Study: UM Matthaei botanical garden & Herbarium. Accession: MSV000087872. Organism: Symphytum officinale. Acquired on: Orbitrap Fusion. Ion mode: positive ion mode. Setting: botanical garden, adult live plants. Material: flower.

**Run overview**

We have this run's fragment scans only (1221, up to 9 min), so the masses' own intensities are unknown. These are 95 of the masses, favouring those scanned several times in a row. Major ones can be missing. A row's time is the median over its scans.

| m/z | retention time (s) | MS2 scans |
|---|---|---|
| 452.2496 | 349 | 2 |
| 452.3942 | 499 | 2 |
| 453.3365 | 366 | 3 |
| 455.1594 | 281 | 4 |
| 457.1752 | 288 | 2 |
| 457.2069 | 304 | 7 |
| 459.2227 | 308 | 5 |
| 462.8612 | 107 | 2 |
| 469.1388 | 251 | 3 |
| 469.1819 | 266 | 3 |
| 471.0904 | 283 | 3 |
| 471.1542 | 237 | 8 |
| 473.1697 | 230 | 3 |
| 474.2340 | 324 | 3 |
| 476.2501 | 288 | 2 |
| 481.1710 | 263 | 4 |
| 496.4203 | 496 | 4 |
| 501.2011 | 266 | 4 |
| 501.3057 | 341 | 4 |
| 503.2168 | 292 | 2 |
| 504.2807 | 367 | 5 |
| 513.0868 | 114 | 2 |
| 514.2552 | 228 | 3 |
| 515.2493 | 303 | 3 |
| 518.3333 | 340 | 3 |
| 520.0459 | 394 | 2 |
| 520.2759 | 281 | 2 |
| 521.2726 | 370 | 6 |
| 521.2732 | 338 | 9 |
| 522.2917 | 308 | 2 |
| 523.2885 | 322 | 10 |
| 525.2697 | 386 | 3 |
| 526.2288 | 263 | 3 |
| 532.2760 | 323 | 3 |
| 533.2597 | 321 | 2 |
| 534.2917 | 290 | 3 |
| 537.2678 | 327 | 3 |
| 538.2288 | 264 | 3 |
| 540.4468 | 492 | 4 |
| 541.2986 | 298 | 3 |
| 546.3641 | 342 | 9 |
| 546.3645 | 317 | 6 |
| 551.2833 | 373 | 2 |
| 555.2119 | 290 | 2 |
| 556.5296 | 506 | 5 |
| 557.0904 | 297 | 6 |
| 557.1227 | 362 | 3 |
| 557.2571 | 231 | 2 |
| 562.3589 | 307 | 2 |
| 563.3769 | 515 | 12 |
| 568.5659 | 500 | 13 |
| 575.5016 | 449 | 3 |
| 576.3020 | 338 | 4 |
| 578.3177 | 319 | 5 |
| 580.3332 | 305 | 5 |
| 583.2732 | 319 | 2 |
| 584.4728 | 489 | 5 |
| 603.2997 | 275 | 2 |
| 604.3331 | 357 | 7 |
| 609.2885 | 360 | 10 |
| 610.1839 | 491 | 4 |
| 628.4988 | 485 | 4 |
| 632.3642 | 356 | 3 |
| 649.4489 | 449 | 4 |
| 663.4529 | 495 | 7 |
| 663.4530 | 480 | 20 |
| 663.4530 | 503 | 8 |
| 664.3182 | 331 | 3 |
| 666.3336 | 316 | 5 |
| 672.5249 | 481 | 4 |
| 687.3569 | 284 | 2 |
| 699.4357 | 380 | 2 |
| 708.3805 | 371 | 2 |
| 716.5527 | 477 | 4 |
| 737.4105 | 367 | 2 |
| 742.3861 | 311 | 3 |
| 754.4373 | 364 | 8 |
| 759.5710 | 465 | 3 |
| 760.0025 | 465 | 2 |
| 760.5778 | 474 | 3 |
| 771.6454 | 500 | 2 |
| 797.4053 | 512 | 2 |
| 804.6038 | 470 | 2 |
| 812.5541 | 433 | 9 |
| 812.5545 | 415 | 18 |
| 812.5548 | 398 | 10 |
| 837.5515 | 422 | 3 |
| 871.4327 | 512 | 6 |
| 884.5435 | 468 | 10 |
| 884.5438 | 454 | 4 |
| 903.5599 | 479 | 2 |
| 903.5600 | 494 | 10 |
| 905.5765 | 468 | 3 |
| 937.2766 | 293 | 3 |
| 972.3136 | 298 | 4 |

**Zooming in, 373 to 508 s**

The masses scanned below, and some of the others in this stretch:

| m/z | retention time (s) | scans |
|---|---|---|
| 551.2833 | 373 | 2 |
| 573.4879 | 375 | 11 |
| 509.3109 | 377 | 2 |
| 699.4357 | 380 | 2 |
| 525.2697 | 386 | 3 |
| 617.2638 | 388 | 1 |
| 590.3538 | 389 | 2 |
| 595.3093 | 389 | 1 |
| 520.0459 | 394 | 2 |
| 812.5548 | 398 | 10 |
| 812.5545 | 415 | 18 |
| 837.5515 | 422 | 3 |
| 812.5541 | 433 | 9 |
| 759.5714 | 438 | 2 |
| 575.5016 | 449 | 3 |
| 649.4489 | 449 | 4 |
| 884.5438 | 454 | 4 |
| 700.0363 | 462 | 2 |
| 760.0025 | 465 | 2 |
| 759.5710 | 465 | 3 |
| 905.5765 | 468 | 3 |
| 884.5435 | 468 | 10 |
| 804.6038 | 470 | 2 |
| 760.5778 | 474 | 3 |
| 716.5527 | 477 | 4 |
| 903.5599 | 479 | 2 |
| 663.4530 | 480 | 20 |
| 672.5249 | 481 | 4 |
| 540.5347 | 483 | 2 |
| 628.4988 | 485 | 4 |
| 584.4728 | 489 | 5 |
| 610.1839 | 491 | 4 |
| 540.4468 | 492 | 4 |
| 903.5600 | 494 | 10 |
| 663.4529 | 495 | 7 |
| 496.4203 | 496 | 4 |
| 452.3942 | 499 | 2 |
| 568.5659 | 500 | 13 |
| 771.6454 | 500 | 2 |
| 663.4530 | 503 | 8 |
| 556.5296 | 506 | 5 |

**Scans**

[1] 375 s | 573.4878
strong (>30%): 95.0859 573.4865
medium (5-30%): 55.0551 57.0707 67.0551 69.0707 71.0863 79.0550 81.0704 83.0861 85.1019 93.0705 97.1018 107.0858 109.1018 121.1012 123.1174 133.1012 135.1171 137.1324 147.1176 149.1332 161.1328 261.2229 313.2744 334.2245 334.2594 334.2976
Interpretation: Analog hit: DG 34:1 | [M+H-H2O]+ | delta -4.0313 | -H4. Ion formula C37H65O4+. Treat the relationship as a lead only.
Peak assignments: 55.0551 = C4H7+; 57.0707 = C4H9+; 67.0551 = C5H7+; 69.0707 = C5H9+; 71.0863 = C5H11+; 79.0550 = C6H7+; 81.0704 = C6H9+; 83.0861 = C6H11+; 85.1019 = C6H13+; 93.0705 = C7H9+; 95.0859 = C7H11+; 97.1018 = C7H13+; 107.0858 = C8H11+; 109.1018 = C8H13+; 121.1012 = C9H13+; 123.1174 = C9H15+; 133.1012 = C10H13+; 135.1171 = C10H15+; 137.1324 = C10H17+; 147.1176 = C11H15+; 149.1332 = C11H17+; 161.1328 = C12H17+; 261.2229 = C18H29O+; 573.4865 = precursor

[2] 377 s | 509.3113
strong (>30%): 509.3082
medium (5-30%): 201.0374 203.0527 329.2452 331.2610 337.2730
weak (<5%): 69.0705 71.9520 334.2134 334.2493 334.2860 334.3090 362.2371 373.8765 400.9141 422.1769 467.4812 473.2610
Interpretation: C26H46NaO8+; most likely C26H46O8 as [M+Na]+. No structure assigned. (p = 0.93).
Peak assignments: 69.0705 = C5H9+; 201.0374 = C6H10NaO6+; 203.0527 = C6H12NaO6+; 329.2452 = C20H34NaO2+; 331.2610 = C20H36NaO2+; 509.3082 = precursor

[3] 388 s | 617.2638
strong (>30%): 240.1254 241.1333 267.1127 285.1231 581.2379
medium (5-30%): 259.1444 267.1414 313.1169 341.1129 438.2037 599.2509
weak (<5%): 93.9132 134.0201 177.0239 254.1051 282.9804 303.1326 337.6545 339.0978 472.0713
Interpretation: C33H37N4O8+; most likely C33H36N4O8 as [M+H]+. No structure assigned. (p = 0.91). Class: Tetrapyrroles and derivatives.
Peak assignments: 240.1254 = C15H16N2O+•; 241.1333 = C15H17N2O+; 259.1444 = C15H19N2O2+; 267.1127 = C16H15N2O2+; 285.1231 = C16H17N2O3+; 313.1169 = C17H17N2O4+; 339.0978 = C18H15N2O5+; 341.1129 = C18H17N2O5+; 438.2037 = C24H28N3O5+; 581.2379 = C33H33N4O6+ (loss of 2 H2O); 599.2509 = C33H35N4O7+ (loss of H2O)

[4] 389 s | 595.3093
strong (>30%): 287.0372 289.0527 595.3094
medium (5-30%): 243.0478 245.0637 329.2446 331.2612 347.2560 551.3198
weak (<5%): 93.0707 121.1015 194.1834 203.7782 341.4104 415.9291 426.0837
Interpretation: C29H48NaO11+; most likely C29H48O11 as [M+Na]+. No structure assigned. (p = 0.97). Class: Prenol lipids.
Peak assignments: 243.0478 = C8H12NaO7+; 245.0637 = C8H14NaO7+; 287.0372 = C9H12NaO9+; 289.0527 = C9H14NaO9+; 329.2446 = C20H34NaO2+; 331.2612 = C20H36NaO2+; 347.2560 = C20H36NaO3+; 551.3198 = C28H48NaO9+ (loss of CO2); 595.3094 = precursor

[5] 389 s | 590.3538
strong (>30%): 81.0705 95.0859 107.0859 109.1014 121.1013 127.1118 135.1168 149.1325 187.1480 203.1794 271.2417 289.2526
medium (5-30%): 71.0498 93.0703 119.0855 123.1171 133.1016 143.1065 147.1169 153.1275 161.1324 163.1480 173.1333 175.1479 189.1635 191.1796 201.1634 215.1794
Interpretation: Elutes with scan 4, and the two masses fit one molecule, C29H48O11, as [M+Na]+ there and [M+NH4]+ here. The ion is then C29H52NO11+.
Peak assignments: 71.0498 = C4H7O+; 81.0705 = C6H9+; 93.0703 = C7H9+; 95.0859 = C7H11+; 107.0859 = C8H11+; 109.1014 = C8H13+; 119.0855 = C9H11+; 121.1013 = C9H13+; 123.1171 = C9H15+; 127.1118 = C8H15O+; 133.1016 = C10H13+; 135.1168 = C10H15+; 143.1065 = C8H15O2+; 147.1169 = C11H15+; 149.1325 = C11H17+; 153.1275 = C10H17O+; 161.1324 = C12H17+; 163.1480 = C12H19+; 173.1333 = C13H17+; 175.1479 = C13H19+; 187.1480 = C14H19+; 189.1635 = C14H21+; 191.1796 = C14H23+; 201.1634 = C15H21+; 203.1794 = C15H23+; 215.1794 = C16H23+; 271.2417 = C20H31+; 289.2526 = C20H33O+

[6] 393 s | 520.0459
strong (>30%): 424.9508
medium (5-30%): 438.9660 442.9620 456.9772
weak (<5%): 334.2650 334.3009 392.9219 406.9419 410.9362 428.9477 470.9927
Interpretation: Likely inorganic or metal-containing ion. (p = 0.80)

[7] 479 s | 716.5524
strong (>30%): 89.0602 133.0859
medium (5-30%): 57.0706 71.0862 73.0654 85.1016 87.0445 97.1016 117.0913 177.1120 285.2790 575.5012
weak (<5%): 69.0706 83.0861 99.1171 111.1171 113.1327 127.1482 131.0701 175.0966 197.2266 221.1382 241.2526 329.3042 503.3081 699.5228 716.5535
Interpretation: [M+NH4]+ of C36H74O12; a weak lead is CCCCCCCCCCCCCCOCCOCCOCCOCCOCCOCCOCCOCCOCCOCCOCCO or something close to it. (p = 0.55).
Peak assignments: 57.0706 = C4H9+; 71.0862 = C5H11+; 73.0654 = C4H9O+; 83.0861 = C6H11+; 85.1016 = C6H13+; 87.0445 = C4H7O2+; 89.0602 = C4H9O2+; 97.1016 = C7H13+; 117.0913 = C6H13O2+; 133.0859 = C6H13O3+; 177.1120 = C8H17O4+; 221.1382 = C10H21O5+; 285.2790 = C18H37O2+; 329.3042 = C20H41O3+; 716.5535 = precursor

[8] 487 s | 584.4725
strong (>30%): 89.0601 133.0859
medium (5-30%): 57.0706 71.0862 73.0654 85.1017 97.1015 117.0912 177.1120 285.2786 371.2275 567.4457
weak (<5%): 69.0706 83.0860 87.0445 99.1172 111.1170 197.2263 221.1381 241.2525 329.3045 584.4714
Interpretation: [M+NH4]+ of C30H62O9; a weak lead is CCCCCCCCCCCCCCOCCOCCOCCOCCOCCOCCOCCOCCO or something close to it. (p = 0.56). Class: Organooxygen compounds.
Peak assignments: 57.0706 = C4H9+; 71.0862 = C5H11+; 73.0654 = C4H9O+; 85.1017 = C6H13+; 87.0445 = C4H7O2+; 89.0601 = C4H9O2+; 97.1015 = C7H13+; 117.0912 = C6H13O2+; 133.0859 = C6H13O3+; 177.1120 = C8H17O4+; 285.2786 = C18H37O2+; 371.2275 = C16H35O9+; 567.4457 = C30H63O9+ (loss of NH3); 584.4714 = precursor

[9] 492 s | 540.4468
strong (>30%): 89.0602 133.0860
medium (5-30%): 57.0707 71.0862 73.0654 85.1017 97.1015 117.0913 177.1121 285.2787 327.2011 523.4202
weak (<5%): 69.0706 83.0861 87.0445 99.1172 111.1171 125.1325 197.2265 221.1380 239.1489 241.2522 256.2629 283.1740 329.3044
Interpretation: [M+NH4]+ of C28H58O8; a weak lead is CCCCCCCCCCCCCCOCCOCCOCCOCCOCCOCCOCCO or something close to it. (p = 0.57). Class: Organooxygen compounds.
Peak assignments: 57.0707 = C4H9+; 71.0862 = C5H11+; 73.0654 = C4H9O+; 85.1017 = C6H13+; 97.1015 = C7H13+; 117.0913 = C6H13O2+; 285.2787 = C18H37O2+; 327.2011 = C14H31O8+; 523.4202 = C28H59O8+ (loss of NH3)

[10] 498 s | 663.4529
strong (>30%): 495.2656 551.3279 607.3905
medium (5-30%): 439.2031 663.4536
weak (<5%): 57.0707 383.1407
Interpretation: [M+H]+ of Tris(2,4-di-tert-butylphenyl)phosphate (C42H63O4P); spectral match. CC(C)(C)c1ccc(OP(=O)(Oc2ccc(C(C)(C)C)cc2C(C)(C)C)Oc2ccc(C(C)(C)C)cc2C(C)(C)C)c(C(C)(C)C)c1. (Organic phosphoric acids and derivatives).
Peak assignments: 383.1407 = C22H24O4P+; 439.2031 = C26H32O4P+; 495.2656 = C30H40O4P+; 551.3279 = C34H48O4P+; 607.3905 = C38H56O4P+ (loss of C4H8); 663.4536 = precursor

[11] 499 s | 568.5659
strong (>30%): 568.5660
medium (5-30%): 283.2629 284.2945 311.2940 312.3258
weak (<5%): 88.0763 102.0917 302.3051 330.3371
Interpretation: The ion is C36H74NO3+. (p = 0.99). Class: Fatty Acyls.
Peak assignments: 283.2629 = C18H35O2+; 284.2945 = C18H38NO+; 302.3051 = C18H40NO2+; 311.2940 = C20H39O2+; 312.3258 = C20H42NO+; 568.5660 = precursor

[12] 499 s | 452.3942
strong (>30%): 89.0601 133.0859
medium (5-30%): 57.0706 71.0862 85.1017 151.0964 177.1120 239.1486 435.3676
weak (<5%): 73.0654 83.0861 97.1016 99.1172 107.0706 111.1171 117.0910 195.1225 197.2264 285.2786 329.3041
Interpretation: [M+NH4]+ of C24H50O6; a weak lead is CCCCCCCCCCCCCCOCCOCCOCCOCCOCCO or something close to it. (p = 0.55). Class: Organooxygen compounds.
Peak assignments: 57.0706 = C4H9+; 71.0862 = C5H11+; 73.0654 = C4H9O+; 85.1017 = C6H13+; 97.1016 = C7H13+; 151.0964 = C6H15O4+; 239.1486 = C10H23O6+; 435.3676 = C24H51O6+ (loss of NH3)

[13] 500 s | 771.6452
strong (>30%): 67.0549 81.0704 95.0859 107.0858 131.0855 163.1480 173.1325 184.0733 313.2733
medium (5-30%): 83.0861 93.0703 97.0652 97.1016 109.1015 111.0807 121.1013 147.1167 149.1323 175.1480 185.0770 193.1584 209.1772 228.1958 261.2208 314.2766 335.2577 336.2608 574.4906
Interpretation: Fragments with one fitting formula: 173.1325 C13H17+, 163.1480 C12H19+, 149.1323 C11H17+, 147.1167 C11H15+, 131.0855 C10H11+, 121.1013 C9H13+, 111.0807 C7H11O+, 109.1015 C8H13+, 107.0858 C8H11+, 97.1016 C7H13+, 97.0652 C6H9O+, 95.0859 C7H11+, 93.0703 C7H9+, 83.0861 C6H11+, 81.0704 C6H9+, 67.0549 C5H7+.

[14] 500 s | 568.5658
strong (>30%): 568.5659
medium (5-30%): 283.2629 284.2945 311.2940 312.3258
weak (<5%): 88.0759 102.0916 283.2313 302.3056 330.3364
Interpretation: The ion is C36H74NO3+. (p = 0.99). Class: Fatty Acyls.
Peak assignments: 283.2629 = C18H35O2+; 284.2945 = C18H38NO+; 302.3056 = C18H40NO2+; 311.2940 = C20H39O2+; 312.3258 = C20H42NO+; 568.5659 = precursor

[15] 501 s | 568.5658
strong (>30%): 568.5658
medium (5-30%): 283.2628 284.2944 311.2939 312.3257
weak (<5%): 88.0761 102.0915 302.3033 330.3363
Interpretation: The ion is C36H74NO3+. (p = 0.99). Class: Fatty Acyls.
Peak assignments: 283.2628 = C18H35O2+; 284.2944 = C18H38NO+; 311.2939 = C20H39O2+; 312.3257 = C20H42NO+; 568.5658 = precursor

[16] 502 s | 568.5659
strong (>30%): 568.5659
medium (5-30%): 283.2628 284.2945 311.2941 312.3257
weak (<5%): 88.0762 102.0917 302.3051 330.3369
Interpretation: The ion is C36H74NO3+. (p = 0.99). Class: Fatty Acyls.
Peak assignments: 283.2628 = C18H35O2+; 284.2945 = C18H38NO+; 302.3051 = C18H40NO2+; 311.2941 = C20H39O2+; 312.3257 = C20H42NO+; 568.5659 = precursor

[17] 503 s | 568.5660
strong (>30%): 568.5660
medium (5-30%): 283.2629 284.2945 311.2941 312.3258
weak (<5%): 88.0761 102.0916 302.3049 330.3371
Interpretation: The ion is C36H74NO3+. (p = 0.99). Class: Fatty Acyls.
Peak assignments: 283.2629 = C18H35O2+; 284.2945 = C18H38NO+; 302.3049 = C18H40NO2+; 311.2941 = C20H39O2+; 312.3258 = C20H42NO+; 568.5660 = precursor

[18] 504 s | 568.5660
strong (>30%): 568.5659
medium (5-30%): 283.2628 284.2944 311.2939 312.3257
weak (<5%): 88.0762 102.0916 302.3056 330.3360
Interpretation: The ion is C36H74NO3+. (p = 0.99). Class: Fatty Acyls.
Peak assignments: 283.2628 = C18H35O2+; 284.2944 = C18H38NO+; 302.3056 = C18H40NO2+; 311.2939 = C20H39O2+; 312.3257 = C20H42NO+; 568.5659 = precursor

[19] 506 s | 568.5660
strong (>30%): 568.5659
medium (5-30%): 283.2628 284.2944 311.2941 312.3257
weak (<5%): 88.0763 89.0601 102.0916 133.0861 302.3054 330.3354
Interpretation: The ion is C36H74NO3+. (p = 0.99). Class: Fatty Acyls.
Peak assignments: 283.2628 = C18H35O2+; 284.2944 = C18H38NO+; 302.3054 = C18H40NO2+; 311.2941 = C20H39O2+; 312.3257 = C20H42NO+; 330.3354 = C20H44NO2+; 568.5659 = precursor

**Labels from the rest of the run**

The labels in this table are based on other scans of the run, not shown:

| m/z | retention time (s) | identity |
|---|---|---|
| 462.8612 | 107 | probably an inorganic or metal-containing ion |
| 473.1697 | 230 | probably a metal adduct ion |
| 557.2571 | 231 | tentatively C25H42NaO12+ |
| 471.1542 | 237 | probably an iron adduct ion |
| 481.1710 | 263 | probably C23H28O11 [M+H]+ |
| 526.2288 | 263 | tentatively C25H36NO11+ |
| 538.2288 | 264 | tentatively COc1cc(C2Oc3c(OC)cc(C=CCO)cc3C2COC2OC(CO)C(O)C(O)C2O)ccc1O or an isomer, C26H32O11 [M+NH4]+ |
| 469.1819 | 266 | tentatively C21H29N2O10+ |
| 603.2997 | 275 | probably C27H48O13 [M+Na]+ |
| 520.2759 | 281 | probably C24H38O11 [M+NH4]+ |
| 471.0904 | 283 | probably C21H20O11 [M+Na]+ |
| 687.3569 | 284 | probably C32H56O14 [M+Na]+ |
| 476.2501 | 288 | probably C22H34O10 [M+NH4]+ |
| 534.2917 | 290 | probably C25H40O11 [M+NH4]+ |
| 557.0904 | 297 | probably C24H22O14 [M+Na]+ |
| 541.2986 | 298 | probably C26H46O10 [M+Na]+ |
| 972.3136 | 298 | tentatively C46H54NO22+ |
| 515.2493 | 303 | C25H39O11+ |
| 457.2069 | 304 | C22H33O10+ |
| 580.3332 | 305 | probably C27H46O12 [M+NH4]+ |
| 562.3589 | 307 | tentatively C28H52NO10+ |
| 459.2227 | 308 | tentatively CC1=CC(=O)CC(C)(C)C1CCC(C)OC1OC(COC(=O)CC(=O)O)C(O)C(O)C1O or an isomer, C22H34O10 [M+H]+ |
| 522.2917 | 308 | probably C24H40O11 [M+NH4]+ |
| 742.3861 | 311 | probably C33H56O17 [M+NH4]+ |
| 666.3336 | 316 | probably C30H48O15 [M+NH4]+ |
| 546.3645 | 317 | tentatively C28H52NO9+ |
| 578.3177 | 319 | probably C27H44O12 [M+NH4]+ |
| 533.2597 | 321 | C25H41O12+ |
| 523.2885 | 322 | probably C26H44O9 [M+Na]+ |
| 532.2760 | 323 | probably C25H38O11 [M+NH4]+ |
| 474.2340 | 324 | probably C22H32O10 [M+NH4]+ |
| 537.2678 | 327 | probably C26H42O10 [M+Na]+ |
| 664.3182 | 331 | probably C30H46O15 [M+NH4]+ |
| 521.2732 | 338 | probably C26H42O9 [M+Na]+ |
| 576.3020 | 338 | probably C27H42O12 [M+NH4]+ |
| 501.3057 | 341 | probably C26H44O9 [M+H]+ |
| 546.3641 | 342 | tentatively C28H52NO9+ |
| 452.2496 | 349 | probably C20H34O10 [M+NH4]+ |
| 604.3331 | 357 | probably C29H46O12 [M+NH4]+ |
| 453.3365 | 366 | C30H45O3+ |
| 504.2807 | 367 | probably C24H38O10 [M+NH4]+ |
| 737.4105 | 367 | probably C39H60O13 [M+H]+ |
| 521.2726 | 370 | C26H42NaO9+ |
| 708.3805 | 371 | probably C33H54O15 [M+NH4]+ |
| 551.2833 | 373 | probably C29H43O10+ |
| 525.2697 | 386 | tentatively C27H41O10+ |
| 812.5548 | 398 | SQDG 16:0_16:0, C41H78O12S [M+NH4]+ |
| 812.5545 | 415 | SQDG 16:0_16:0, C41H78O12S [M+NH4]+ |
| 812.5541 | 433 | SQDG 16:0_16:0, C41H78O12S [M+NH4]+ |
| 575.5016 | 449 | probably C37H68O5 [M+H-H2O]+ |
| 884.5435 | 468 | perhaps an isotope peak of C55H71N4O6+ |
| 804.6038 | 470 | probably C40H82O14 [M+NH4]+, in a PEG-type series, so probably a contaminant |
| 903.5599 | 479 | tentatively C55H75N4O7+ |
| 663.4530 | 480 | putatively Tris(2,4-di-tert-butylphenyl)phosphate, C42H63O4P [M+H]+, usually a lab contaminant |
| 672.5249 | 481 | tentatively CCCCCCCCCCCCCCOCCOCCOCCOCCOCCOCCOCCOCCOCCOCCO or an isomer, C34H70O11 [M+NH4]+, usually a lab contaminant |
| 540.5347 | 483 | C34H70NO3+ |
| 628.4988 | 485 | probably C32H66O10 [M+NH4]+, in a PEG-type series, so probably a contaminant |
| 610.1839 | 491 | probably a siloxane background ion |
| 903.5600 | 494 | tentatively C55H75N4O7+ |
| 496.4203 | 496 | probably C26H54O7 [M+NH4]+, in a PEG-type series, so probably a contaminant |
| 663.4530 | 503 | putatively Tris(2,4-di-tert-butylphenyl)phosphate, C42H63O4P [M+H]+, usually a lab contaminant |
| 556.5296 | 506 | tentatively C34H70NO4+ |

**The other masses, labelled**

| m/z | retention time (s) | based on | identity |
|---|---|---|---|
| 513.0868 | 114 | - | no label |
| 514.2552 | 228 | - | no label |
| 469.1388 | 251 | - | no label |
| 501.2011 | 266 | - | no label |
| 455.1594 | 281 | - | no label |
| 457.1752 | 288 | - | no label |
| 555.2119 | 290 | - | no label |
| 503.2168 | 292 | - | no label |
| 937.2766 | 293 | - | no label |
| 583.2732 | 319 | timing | probably [M+Na]+ of the molecule that gives 578.3177 (C27H44O12) |
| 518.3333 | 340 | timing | probably [M+NH4]+ of the molecule that gives 501.3057 (C26H44O9) |
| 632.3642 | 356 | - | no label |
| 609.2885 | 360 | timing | probably [M+Na]+ of the molecule that gives 604.3331 (C29H46O12) |
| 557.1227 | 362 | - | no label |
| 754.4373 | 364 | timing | probably [M+NH4]+ of the molecule that gives 737.4105 (C39H60O13) |
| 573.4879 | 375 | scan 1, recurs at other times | C37H65O4+ (perhaps background, or a peak's tail) |
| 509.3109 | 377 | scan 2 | probably C26H46O8 [M+Na]+ |
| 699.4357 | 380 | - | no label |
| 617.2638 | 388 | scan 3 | probably C33H36N4O8 [M+H]+ |
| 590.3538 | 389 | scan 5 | probably C29H48O11 [M+NH4]+ |
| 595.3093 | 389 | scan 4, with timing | probably [M+Na]+ of the molecule that gives 590.3538 (C29H48O11) |
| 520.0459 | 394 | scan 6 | probably an inorganic or metal-containing ion |
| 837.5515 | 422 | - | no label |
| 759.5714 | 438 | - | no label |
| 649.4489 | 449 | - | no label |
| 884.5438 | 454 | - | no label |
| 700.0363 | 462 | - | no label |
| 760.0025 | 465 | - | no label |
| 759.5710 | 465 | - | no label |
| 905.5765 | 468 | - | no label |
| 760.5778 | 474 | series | likely an ethoxylated polymer, one of a series 44.026 Da apart in neutral mass |
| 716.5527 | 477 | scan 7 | tentatively CCCCCCCCCCCCCCOCCOCCOCCOCCOCCOCCOCCOCCOCCOCCOCCO or an isomer, C36H74O12 [M+NH4]+, usually a lab contaminant |
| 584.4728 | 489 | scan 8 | tentatively CCCCCCCCCCCCCCOCCOCCOCCOCCOCCOCCOCCOCCO or an isomer, C30H62O9 [M+NH4]+, usually a lab contaminant |
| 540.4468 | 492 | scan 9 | tentatively CCCCCCCCCCCCCCOCCOCCOCCOCCOCCOCCOCCO or an isomer, C28H58O8 [M+NH4]+, usually a lab contaminant |
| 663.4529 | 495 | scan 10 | putatively Tris(2,4-di-tert-butylphenyl)phosphate, C42H63O4P [M+H]+, usually a lab contaminant |
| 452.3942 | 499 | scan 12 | tentatively CCCCCCCCCCCCCCOCCOCCOCCOCCOCCO or an isomer, C24H50O6 [M+NH4]+, usually a lab contaminant |
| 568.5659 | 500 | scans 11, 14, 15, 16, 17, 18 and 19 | C36H74NO3+ |
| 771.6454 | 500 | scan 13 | no label |
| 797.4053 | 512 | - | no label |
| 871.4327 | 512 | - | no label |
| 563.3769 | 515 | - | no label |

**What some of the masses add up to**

- At 319 s, 2 masses probably come from one molecule, C27H44O12: 578.3177 [M+NH4]+ and 583.2732 [M+Na]+.
- At 341 s, 2 masses probably come from one molecule, C26H44O9: 501.3057 [M+H]+ and 518.3333 [M+NH4]+.
- At 357 s, 2 masses probably come from one molecule, C29H46O12: 604.3331 [M+NH4]+ and 609.2885 [M+Na]+.
- At 367 s, 2 masses probably come from one molecule, C39H60O13: 737.4105 [M+H]+ and 754.4373 [M+NH4]+.
- At 389 s, 2 masses probably come from one molecule, C29H48O11: 590.3538 [M+NH4]+ and 595.3093 [M+Na]+.